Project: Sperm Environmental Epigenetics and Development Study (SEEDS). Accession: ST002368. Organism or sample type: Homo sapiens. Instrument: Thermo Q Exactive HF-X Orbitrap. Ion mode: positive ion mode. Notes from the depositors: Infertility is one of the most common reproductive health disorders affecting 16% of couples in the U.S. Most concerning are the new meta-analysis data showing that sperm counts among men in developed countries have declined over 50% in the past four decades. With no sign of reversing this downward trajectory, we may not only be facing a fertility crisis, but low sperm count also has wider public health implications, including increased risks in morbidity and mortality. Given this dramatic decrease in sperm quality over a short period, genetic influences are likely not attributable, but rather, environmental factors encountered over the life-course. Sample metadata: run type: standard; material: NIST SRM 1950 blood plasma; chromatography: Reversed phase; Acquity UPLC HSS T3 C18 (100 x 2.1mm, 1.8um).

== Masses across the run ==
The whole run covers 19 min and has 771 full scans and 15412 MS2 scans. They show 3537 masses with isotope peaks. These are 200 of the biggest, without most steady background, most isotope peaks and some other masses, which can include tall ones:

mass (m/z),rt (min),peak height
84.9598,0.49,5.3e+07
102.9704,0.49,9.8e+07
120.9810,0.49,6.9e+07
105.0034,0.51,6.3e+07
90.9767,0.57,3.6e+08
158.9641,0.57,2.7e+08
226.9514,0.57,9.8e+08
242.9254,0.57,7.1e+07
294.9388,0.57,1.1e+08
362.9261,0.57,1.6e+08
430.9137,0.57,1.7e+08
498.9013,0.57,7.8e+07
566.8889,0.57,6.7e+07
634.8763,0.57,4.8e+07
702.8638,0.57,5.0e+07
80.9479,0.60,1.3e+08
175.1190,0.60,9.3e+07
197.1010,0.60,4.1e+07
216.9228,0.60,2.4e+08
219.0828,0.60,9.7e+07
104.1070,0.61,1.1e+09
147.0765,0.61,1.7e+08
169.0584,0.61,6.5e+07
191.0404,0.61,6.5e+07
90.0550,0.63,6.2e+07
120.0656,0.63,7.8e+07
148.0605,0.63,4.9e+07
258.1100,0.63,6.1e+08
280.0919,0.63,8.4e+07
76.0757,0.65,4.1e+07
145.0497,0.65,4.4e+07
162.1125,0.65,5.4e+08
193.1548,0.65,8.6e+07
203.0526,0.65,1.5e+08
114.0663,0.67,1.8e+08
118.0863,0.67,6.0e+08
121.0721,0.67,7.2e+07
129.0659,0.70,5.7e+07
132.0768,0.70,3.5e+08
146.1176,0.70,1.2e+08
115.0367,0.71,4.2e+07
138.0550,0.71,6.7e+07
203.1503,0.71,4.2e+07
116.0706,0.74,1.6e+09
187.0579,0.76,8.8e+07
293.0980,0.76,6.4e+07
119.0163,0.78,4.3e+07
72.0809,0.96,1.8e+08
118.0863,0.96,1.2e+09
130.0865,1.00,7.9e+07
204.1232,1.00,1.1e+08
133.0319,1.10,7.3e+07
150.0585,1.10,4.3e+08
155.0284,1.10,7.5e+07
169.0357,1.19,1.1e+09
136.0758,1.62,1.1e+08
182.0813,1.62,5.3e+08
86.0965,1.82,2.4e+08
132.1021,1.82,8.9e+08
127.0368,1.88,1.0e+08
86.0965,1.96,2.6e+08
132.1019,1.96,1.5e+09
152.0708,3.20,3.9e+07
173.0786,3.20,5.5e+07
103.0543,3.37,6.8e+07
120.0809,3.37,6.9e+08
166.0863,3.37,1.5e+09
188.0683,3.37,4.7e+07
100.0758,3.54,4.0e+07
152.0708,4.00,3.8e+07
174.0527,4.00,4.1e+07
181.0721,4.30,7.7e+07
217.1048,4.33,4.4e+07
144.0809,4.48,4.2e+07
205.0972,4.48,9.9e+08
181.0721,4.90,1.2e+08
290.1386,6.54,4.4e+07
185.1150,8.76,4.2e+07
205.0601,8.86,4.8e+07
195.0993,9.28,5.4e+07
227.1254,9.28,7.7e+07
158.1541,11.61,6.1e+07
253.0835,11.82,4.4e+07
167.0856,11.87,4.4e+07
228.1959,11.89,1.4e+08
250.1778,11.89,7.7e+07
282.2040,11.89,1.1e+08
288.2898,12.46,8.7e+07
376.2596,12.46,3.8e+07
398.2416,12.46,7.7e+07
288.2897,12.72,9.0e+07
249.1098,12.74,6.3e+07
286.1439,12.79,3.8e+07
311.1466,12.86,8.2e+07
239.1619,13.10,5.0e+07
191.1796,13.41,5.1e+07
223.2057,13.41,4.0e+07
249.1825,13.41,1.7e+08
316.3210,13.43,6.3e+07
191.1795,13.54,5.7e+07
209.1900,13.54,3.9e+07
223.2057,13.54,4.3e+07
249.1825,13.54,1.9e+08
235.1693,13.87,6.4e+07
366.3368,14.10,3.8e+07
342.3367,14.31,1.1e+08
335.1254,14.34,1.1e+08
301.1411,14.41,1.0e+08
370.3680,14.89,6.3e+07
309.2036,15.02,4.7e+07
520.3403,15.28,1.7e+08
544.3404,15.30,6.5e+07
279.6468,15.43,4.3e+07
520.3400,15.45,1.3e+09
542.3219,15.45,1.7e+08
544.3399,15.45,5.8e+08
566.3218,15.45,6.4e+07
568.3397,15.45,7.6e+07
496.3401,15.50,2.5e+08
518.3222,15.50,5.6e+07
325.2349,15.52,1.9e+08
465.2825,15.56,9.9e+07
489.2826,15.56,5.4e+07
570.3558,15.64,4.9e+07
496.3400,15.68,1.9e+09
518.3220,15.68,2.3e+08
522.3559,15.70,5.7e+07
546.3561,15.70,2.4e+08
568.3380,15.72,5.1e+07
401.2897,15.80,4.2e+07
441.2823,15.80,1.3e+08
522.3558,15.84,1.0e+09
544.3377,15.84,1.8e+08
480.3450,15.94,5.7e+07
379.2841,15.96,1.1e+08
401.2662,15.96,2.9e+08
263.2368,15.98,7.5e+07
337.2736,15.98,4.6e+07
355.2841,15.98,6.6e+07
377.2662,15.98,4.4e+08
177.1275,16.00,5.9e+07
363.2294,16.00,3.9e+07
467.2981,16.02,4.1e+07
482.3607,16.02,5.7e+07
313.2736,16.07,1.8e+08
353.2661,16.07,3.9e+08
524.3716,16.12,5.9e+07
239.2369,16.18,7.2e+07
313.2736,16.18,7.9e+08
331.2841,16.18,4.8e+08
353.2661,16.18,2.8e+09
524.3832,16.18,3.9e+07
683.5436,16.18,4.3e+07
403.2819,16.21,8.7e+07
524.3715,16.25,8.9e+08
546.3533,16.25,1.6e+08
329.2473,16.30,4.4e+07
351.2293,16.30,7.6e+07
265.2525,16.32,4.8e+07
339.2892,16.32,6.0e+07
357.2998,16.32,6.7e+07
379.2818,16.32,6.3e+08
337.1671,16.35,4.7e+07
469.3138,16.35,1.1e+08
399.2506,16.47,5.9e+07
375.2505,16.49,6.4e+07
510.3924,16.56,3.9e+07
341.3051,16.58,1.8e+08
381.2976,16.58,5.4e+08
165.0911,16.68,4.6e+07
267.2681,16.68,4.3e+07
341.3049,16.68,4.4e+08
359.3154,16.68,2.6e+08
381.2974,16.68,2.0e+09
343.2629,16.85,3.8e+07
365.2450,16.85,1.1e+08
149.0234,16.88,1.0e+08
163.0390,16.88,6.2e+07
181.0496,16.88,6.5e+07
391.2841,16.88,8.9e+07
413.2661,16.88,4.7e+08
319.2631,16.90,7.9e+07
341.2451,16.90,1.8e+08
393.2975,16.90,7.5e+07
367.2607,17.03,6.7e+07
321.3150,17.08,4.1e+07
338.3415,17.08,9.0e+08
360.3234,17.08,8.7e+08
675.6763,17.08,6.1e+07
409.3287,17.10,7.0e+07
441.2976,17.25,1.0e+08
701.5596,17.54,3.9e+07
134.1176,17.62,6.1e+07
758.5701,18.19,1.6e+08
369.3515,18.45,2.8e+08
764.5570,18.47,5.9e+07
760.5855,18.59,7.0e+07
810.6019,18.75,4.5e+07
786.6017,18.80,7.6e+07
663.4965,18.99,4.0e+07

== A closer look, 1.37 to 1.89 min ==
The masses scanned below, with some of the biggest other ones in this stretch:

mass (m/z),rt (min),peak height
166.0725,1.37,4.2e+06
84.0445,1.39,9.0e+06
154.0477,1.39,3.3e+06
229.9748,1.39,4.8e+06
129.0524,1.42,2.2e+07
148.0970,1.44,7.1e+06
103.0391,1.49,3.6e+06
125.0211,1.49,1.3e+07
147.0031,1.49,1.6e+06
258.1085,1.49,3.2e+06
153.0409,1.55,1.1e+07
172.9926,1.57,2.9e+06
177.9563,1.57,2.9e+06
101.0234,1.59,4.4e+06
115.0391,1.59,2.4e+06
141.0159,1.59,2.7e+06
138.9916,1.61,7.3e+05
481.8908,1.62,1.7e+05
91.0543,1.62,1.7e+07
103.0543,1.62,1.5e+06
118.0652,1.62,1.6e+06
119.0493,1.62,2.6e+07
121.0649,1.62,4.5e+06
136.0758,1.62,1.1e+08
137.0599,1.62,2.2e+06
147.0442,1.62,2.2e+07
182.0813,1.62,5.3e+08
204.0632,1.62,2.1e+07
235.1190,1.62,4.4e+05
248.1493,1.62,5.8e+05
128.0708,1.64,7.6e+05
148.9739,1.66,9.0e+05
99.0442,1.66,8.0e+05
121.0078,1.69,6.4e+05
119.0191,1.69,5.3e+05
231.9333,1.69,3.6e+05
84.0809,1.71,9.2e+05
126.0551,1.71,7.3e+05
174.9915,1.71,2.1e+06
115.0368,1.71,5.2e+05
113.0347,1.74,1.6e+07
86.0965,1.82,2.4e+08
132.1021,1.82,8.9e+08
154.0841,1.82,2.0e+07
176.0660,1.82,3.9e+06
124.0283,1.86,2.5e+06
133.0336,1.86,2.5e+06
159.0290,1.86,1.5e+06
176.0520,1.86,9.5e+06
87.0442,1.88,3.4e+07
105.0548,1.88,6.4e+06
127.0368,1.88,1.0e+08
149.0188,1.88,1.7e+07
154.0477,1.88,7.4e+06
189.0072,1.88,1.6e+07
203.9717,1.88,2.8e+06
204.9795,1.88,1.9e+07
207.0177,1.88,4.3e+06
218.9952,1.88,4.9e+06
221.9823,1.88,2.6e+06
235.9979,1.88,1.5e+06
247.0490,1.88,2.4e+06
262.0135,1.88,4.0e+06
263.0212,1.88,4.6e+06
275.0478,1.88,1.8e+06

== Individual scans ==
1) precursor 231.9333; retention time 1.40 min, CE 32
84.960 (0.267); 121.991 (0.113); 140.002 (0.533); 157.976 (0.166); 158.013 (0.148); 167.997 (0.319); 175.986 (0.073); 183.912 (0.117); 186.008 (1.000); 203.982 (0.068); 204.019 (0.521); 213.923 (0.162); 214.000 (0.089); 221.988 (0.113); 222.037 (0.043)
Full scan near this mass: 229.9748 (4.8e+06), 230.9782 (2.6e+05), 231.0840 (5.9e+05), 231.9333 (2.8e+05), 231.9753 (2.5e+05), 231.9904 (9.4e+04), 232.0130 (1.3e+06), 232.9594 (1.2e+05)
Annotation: Reads as inorganic or metal-containing ion. A better scan would help confirm this. (p = 0.78) The spectrum may be mixed.

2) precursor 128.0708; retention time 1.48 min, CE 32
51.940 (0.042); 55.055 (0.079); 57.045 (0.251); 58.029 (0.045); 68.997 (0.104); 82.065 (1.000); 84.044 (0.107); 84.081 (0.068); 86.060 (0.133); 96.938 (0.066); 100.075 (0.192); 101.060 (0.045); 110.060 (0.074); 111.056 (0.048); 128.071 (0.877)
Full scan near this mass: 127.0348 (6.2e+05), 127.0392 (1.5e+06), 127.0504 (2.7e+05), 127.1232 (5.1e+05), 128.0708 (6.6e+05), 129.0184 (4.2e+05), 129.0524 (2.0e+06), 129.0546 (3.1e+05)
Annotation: Composition C6H10NO2+; not identified further. (p = 1.00).
Candidates, with the chance of each:
  O=C(O)C1=NCCCC1 as [M+H]+: 0.24
  Isoguvacine, O=C(O)C1=CCNCC1 as [M+H]+: 0.07
  O=C(O)C1CCC(O)CN1 as [M+H-H2O]+: 0.04
  4-Methylene-proline, C=C1CNC(C(=O)O)C1 as [M+H]+: 0.04
  something else: 0.61
Peak formulas, by exact mass:
  55.055 = C4H7+
  58.029 = C2H4NO+
  68.997 = C3HO2+
  82.065 = C5H8N+
  84.044 = C4H6NO+
  84.081 = C5H10N+
  86.060 = C4H8NO+
  100.075 = C5H10NO+
  101.060 = C5H9O2+
  110.060 = C6H8NO+
  128.071 = precursor

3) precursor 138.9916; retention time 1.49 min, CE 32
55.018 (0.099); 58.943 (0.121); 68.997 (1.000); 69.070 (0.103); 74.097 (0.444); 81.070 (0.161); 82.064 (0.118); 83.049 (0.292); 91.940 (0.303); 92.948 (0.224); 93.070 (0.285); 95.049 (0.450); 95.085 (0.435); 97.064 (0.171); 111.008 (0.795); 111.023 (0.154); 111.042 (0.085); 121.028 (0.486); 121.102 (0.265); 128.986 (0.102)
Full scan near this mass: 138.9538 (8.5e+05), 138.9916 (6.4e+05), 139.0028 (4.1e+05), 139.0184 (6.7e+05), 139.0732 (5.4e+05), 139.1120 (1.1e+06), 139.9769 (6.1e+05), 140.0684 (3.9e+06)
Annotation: Unassigned. The spectrum may be mixed.

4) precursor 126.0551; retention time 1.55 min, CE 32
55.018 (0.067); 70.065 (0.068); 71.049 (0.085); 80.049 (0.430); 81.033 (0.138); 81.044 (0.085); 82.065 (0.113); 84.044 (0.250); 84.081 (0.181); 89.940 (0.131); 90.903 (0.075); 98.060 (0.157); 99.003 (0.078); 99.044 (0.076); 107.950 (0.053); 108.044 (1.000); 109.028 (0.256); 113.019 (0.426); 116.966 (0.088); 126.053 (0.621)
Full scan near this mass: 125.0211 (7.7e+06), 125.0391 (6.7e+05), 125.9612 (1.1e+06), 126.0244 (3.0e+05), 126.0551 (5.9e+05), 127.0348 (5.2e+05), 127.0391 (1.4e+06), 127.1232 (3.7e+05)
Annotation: Neutral losses: H2O to 108.044, CH2O2 to 80.049. Fragments with one fitting formula: 108.044 C6H6NO+, 98.060 C5H8NO+, 84.044 C4H6NO+, 82.065 C5H8N+, 81.033 C5H5O+, 80.049 C5H6N+, 71.049 C4H7O+, 70.065 C4H8N+, 55.018 C3H3O+. Commonly read as 84.044 (glutamate or glutamine fragment), though other structures fit. The spectrum may be mixed.

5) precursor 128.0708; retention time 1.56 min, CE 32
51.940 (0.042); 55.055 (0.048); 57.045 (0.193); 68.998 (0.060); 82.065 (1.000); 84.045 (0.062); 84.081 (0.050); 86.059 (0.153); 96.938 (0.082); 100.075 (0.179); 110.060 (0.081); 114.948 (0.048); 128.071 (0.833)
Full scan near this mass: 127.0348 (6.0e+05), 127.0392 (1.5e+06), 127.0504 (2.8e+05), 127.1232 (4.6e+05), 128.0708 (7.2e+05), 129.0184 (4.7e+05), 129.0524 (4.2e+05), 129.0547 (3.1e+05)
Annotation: Composition C6H10NO2+; not identified further. (p = 1.00). Likely class: Carboxylic acids and derivatives.
Peak formulas, by exact mass:
  55.055 = C4H7+
  68.998 = C3HO2+
  82.065 = C5H8N+
  84.045 = C4H6NO+
  84.081 = C5H10N+
  86.059 = C4H8NO+
  100.075 = C5H10NO+
  110.060 = C6H8NO+
  128.071 = precursor

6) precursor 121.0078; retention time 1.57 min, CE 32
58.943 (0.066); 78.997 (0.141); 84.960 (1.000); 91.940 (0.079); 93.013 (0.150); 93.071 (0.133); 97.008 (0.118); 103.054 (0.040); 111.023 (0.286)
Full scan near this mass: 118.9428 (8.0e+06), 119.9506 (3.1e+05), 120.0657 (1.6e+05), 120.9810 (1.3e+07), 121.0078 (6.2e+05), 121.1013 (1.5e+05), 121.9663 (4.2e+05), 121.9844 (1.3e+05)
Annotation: Likely calcium adduct ion: CaC4H5N2+. A better scan would help confirm this. (p = 0.90) The spectrum may be mixed.

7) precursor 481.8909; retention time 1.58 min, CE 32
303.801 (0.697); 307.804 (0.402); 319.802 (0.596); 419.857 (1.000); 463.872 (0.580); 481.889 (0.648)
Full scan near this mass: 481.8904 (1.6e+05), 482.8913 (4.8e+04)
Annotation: Reads as inorganic or metal-containing ion. (p = 0.80)

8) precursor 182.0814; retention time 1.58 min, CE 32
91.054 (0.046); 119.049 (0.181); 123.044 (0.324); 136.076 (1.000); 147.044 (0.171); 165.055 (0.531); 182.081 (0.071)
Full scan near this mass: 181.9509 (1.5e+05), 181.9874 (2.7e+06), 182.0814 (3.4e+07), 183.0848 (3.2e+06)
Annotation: [M+H]+, C9H11NO3, NC(Cc1ccc(O)cc1)C(=O)O, Tyrosine [level 2].
Peak formulas, by exact mass:
  91.054 = C7H7+
  119.049 = C8H7O+
  123.044 = C7H7O2+
  136.076 = C8H10NO+
  147.044 = C9H7O2+
  165.055 = C9H9O3+
  182.081 = precursor

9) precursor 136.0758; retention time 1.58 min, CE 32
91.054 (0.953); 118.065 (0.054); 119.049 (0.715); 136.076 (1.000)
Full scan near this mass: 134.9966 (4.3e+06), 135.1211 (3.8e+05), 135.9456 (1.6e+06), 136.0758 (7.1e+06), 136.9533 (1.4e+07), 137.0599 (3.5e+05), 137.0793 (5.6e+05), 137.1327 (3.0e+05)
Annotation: Elutes with scan 8, whose fragments include this mass, so it may be a piece formed before the scan. From this scan alone: Composition C8H10NO+; not identified further. Possibly formed in the source. (p = 1.00).
Peak formulas, by exact mass:
  91.054 = C7H7+
  118.065 = C8H8N+
  119.049 = C8H7O+
  136.076 = precursor

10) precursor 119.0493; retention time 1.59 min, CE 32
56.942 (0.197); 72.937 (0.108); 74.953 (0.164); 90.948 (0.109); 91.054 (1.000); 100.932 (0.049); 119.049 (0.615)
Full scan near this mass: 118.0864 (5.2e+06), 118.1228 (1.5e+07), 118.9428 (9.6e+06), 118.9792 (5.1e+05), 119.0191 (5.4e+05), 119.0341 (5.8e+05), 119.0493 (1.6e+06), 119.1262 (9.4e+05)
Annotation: Elutes with scan 8, whose fragments include this mass, so it may be a piece broken off in the ion source. Without that clue: Ion formula probably C8H7O+. (p = 0.68) The spectrum may be mixed.
Peak formulas, by exact mass:
  91.054 = C7H7+
  119.049 = precursor

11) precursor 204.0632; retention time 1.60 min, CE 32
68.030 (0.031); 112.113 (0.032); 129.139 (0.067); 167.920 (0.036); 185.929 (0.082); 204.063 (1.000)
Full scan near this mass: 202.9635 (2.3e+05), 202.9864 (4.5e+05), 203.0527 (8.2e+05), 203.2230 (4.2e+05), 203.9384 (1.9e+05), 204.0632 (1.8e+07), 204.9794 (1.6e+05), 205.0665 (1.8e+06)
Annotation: Elutes with scan 8, and together they fit one molecule, C9H11NO3, as [M+H]+ there and [M+Na]+ here. So this ion is probably C9H11NNaO3+.

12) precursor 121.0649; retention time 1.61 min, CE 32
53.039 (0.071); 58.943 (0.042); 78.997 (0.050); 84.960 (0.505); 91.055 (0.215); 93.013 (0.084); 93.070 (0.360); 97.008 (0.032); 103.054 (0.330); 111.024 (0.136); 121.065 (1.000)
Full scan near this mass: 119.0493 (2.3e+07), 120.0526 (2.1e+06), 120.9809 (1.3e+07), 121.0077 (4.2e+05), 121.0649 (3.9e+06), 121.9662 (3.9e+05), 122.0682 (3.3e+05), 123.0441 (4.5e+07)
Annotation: Composition C8H9O+; not identified further. (p = 0.96) The spectrum may be mixed.
Peak formulas, by exact mass:
  53.039 = C4H5+
  91.055 = C7H7+
  93.070 = C7H9+
  103.054 = C8H7+
  121.065 = precursor

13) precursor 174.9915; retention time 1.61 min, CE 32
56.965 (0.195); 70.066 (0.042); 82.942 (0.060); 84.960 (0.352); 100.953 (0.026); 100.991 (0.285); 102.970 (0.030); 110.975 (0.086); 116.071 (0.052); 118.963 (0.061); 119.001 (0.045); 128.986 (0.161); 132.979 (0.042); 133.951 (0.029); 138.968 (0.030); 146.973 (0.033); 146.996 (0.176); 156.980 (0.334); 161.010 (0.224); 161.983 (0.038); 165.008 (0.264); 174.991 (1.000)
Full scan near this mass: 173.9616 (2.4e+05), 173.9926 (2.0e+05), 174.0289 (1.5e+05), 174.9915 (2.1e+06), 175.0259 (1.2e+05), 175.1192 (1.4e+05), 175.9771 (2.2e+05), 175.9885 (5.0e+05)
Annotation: Likely calcium adduct ion: CaC5H6NO2Na+. (p = 0.59)

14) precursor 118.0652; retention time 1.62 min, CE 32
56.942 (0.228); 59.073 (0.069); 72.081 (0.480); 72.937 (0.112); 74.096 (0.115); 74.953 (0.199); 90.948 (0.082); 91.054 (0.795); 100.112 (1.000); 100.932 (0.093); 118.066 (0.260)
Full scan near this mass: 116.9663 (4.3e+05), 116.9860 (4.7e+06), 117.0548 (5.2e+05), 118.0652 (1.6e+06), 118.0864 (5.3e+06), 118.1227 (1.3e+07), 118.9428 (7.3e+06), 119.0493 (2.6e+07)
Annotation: Composition C8H8N+; not identified further. The spectrum may be mixed.

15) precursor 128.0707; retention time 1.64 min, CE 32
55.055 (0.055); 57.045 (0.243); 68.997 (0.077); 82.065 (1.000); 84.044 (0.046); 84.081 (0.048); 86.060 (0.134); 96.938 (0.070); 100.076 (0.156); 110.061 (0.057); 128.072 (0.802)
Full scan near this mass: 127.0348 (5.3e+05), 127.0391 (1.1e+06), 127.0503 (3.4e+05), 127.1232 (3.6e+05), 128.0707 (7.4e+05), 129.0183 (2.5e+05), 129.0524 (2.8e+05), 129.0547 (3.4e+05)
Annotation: Composition C6H10NO2+; not identified further. (p = 1.00). Likely class: Carboxylic acids and derivatives.
Peak formulas, by exact mass:
  55.055 = C4H7+
  68.997 = C3HO2+
  82.065 = C5H8N+
  84.044 = C4H6NO+
  84.081 = C5H10N+
  86.060 = C4H8NO+
  100.076 = C5H10NO+
  110.061 = C6H8NO+
  128.072 = precursor

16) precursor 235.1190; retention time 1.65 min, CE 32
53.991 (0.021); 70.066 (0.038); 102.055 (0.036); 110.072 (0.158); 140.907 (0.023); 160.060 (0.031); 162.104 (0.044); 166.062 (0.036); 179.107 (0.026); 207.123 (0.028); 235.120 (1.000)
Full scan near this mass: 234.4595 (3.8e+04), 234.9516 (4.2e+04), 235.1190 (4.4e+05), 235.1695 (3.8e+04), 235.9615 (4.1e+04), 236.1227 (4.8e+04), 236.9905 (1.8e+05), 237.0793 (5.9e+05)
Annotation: Likely Cyclo(his-pro), O=C1C(Cc2cnc[nH]2)N=C(O)C2CCCN12 (C11H14N4O2, [M+H]+). (p = 0.77). Likely class: Carboxylic acids and derivatives.
Candidates for C11H14N4O2 [M+H]+, with the chance of each:
  Cyclo(his-pro), O=C1C(Cc2cnc[nH]2)N=C(O)C2CCCN12: 0.77
  C=CCC1NC(=O)C(Cc2cnc[nH]2)NC1=O (in silico): 0.04
  something else: 0.19
Peak formulas, by exact mass:
  70.066 = C4H8N+ pyrrolinium (proline/pyrrolidine immonium)
  102.055 = C4H8NO2+
  110.072 = C5H8N3+ histidine immonium
  166.062 = C7H8N3O2+
  235.120 = precursor

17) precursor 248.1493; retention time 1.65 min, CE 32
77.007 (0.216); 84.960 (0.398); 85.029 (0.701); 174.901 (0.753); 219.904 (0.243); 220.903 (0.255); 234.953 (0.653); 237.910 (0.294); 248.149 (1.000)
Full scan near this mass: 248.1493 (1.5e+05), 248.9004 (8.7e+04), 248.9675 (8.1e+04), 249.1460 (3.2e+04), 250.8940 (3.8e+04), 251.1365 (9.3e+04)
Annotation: Composition C11H22NO5+; not identified further. A better scan would help confirm this. Some main peaks are unassigned, so the spectrum may be mixed.

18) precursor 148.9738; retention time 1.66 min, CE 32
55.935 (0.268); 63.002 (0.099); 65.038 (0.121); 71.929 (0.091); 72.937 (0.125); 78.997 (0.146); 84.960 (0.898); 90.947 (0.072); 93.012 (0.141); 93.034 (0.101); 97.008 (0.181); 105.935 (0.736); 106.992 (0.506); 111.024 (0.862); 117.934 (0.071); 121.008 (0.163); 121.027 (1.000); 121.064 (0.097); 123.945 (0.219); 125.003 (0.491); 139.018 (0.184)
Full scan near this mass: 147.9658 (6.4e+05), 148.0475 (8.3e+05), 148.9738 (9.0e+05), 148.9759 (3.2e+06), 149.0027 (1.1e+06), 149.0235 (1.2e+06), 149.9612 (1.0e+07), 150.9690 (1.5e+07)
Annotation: Not annotated. The spectrum may be mixed.

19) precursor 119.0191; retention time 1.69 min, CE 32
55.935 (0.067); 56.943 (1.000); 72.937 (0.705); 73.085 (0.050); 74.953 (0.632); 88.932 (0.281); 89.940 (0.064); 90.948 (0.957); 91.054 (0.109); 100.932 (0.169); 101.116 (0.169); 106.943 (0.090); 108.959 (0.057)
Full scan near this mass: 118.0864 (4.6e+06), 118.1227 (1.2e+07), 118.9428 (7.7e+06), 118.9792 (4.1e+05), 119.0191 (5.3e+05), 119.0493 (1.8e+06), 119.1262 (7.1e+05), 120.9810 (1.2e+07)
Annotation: Reads as inorganic or metal-containing ion. (p = 0.80) The spectrum may be mixed.

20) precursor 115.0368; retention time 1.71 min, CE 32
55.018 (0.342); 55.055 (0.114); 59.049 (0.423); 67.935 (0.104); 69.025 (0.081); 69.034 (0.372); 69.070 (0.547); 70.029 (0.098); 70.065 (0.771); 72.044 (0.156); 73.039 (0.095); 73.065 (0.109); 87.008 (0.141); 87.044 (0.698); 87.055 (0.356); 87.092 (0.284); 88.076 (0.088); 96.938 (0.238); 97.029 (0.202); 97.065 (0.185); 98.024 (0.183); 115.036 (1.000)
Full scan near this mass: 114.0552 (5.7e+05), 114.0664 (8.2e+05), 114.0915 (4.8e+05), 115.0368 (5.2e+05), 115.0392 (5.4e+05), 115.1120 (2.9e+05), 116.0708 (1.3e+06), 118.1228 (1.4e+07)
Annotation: Fragments with one fitting formula: 73.039 C2H5N2O+, 70.029 C3H4NO+, 59.049 C3H7O+. The spectrum may be mixed.

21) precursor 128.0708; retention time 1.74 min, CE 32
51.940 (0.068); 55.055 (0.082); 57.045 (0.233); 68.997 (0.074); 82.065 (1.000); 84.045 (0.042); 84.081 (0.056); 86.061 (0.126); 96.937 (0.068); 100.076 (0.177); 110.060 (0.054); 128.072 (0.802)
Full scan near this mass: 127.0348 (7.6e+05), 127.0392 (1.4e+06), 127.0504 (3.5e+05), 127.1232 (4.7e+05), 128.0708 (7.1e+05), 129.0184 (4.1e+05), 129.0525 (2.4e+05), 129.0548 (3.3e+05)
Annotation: Composition C6H10NO2+; not identified further. (p = 1.00). Likely class: Carboxylic acids and derivatives.
Peak formulas, by exact mass:
  55.055 = C4H7+
  68.997 = C3HO2+
  82.065 = C5H8N+
  84.045 = C4H6NO+
  84.081 = C5H10N+
  86.061 = C4H8NO+
  100.076 = C5H10NO+
  110.060 = C6H8NO+
  128.072 = precursor

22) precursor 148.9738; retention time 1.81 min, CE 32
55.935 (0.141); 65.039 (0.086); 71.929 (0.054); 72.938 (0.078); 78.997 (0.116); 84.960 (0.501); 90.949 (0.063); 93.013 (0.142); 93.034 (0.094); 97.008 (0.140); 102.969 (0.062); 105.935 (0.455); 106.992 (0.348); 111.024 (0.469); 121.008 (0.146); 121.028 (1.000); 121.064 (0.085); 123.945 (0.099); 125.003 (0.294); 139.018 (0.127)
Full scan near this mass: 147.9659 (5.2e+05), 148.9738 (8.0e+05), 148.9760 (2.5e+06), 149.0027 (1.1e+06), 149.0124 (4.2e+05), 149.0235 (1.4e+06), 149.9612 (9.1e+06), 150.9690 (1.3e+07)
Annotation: Not annotated. The spectrum may be mixed.

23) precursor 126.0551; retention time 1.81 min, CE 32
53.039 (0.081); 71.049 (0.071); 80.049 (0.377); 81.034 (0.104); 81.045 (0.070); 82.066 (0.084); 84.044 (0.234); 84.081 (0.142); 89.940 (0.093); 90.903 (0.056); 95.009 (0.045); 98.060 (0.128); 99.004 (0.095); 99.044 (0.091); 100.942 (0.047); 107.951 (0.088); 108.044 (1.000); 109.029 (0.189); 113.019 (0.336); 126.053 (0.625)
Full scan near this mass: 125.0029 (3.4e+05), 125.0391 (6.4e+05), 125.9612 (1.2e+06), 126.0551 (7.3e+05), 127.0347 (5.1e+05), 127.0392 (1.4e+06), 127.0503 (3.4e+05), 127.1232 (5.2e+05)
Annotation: Neutral losses: H2O to 108.044, CH2O2 to 80.049. Fragments with one fitting formula: 108.044 C6H6NO+, 99.044 C5H7O2+, 98.060 C5H8NO+, 84.044 C4H6NO+, 81.045 C4H5N2+, 81.034 C5H5O+, 80.049 C5H6N+, 71.049 C4H7O+, 53.039 C4H5+. Commonly read as 84.044 (glutamate or glutamine fragment), though other structures fit. The spectrum may be mixed.

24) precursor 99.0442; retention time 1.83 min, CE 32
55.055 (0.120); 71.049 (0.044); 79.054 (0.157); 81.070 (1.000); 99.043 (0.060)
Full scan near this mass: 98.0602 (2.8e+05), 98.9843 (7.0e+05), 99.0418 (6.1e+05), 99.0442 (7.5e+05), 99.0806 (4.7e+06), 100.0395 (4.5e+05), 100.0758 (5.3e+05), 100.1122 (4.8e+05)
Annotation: C5H7O2+; most likely C5H6O2 as [M+H]+. No structure assigned. Some main peaks are unassigned, so the spectrum may be mixed. The spectrum may be mixed.

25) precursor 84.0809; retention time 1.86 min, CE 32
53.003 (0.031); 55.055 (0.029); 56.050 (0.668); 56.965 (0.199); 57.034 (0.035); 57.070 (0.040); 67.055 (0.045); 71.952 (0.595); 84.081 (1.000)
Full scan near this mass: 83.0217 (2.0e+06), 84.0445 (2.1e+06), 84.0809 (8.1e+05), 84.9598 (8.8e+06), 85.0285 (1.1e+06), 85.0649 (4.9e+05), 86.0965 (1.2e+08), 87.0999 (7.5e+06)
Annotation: Composition C5H10N+; not identified further. A better scan would help confirm this. The spectrum may be mixed.

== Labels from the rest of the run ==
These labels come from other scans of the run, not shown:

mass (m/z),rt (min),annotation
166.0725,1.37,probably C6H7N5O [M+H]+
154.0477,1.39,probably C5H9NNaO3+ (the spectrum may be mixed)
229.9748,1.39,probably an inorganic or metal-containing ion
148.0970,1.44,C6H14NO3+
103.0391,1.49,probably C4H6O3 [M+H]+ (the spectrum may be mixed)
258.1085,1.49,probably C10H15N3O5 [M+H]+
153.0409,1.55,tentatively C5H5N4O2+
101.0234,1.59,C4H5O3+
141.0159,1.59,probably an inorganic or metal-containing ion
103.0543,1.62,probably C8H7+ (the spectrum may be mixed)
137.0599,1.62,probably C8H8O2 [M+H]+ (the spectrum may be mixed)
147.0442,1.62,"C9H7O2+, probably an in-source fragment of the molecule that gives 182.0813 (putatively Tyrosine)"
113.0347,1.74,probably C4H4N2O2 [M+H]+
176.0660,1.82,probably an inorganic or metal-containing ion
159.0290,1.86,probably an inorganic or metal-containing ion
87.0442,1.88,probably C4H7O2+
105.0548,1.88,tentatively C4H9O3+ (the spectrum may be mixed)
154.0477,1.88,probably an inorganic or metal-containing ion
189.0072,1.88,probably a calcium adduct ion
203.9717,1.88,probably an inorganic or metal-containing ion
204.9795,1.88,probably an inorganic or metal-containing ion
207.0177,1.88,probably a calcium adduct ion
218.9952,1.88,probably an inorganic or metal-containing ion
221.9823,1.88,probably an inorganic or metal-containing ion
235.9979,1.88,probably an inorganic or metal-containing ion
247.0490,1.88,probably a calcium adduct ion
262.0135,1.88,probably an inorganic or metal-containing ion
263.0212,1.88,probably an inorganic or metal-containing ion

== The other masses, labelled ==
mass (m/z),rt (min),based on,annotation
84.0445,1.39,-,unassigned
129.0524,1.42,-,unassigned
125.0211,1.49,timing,probably [M+Na]+ of the molecule that gives 103.0391 (C4H6O3)
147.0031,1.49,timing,probably [M+2Na-H]+ of the molecule that gives 103.0391 (C4H6O3)
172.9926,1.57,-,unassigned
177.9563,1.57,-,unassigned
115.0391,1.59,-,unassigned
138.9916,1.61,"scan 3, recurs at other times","unassigned (perhaps background, or a peak's tail)"
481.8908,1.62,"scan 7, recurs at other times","probably an inorganic or metal-containing ion (perhaps background, or a peak's tail)"
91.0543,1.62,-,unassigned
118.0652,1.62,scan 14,probably C8H8N+ (the spectrum may be mixed)
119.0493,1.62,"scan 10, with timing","C8H7O+, probably an in-source fragment of the molecule that gives 182.0813 (putatively Tyrosine)"
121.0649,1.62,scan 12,C8H9O+ (the spectrum may be mixed)
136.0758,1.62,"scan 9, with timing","C8H10NO+, probably an in-source fragment of the molecule that gives 182.0813 (putatively Tyrosine)"
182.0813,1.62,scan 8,"putatively Tyrosine, C9H11NO3 [M+H]+"
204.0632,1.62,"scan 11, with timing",probably [M+Na]+ of the molecule that gives 182.0813 (putatively Tyrosine)
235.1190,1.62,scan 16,"likely Cyclo(his-pro), C11H14N4O2 [M+H]+"
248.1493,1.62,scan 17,probably C11H22NO5+ (the spectrum may be mixed)
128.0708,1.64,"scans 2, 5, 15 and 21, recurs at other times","C6H10NO2+ (perhaps background, or a peak's tail)"
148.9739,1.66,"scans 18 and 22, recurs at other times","unassigned (perhaps background, or a peak's tail)"
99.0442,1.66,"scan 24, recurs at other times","probably C5H6O2 [M+H]+ (the spectrum may be mixed) (perhaps background, or a peak's tail)"
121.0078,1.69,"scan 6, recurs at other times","probably a calcium adduct ion (perhaps background, or a peak's tail)"
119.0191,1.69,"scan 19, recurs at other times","probably an inorganic or metal-containing ion (perhaps background, or a peak's tail)"
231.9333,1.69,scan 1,probably an inorganic or metal-containing ion
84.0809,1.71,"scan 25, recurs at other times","probably C5H10N+ (the spectrum may be mixed) (perhaps background, or a peak's tail)"
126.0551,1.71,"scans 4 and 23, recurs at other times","unassigned (perhaps background, or a peak's tail)"
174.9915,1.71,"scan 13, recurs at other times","probably a calcium adduct ion (perhaps background, or a peak's tail)"
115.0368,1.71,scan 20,unassigned
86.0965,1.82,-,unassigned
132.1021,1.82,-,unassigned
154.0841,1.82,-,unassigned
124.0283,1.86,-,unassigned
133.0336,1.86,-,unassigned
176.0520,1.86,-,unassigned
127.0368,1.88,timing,probably [M+Na]+ of the molecule that gives 105.0548 (tentatively C4H8O3)
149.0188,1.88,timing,probably [M+2Na-H]+ of the molecule that gives 105.0548 (tentatively C4H8O3)
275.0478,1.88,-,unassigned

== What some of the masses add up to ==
- At 1.49 min, 3 masses probably come from one molecule, C4H6O3: 103.0391 [M+H]+, 125.0211 [M+Na]+ and 147.0031 [M+2Na-H]+.
- At 1.62 min, 5 masses probably come from one molecule, putatively Tyrosine (C9H11NO3): 182.0813 [M+H]+, 204.0632 [M+Na]+, 119.0493 fragment, 136.0758 fragment and 147.0442 fragment.
- At 1.88 min, 3 masses probably come from one molecule, C4H8O3: 105.0548 [M+H]+, 127.0368 [M+Na]+ and 149.0188 [M+2Na-H]+.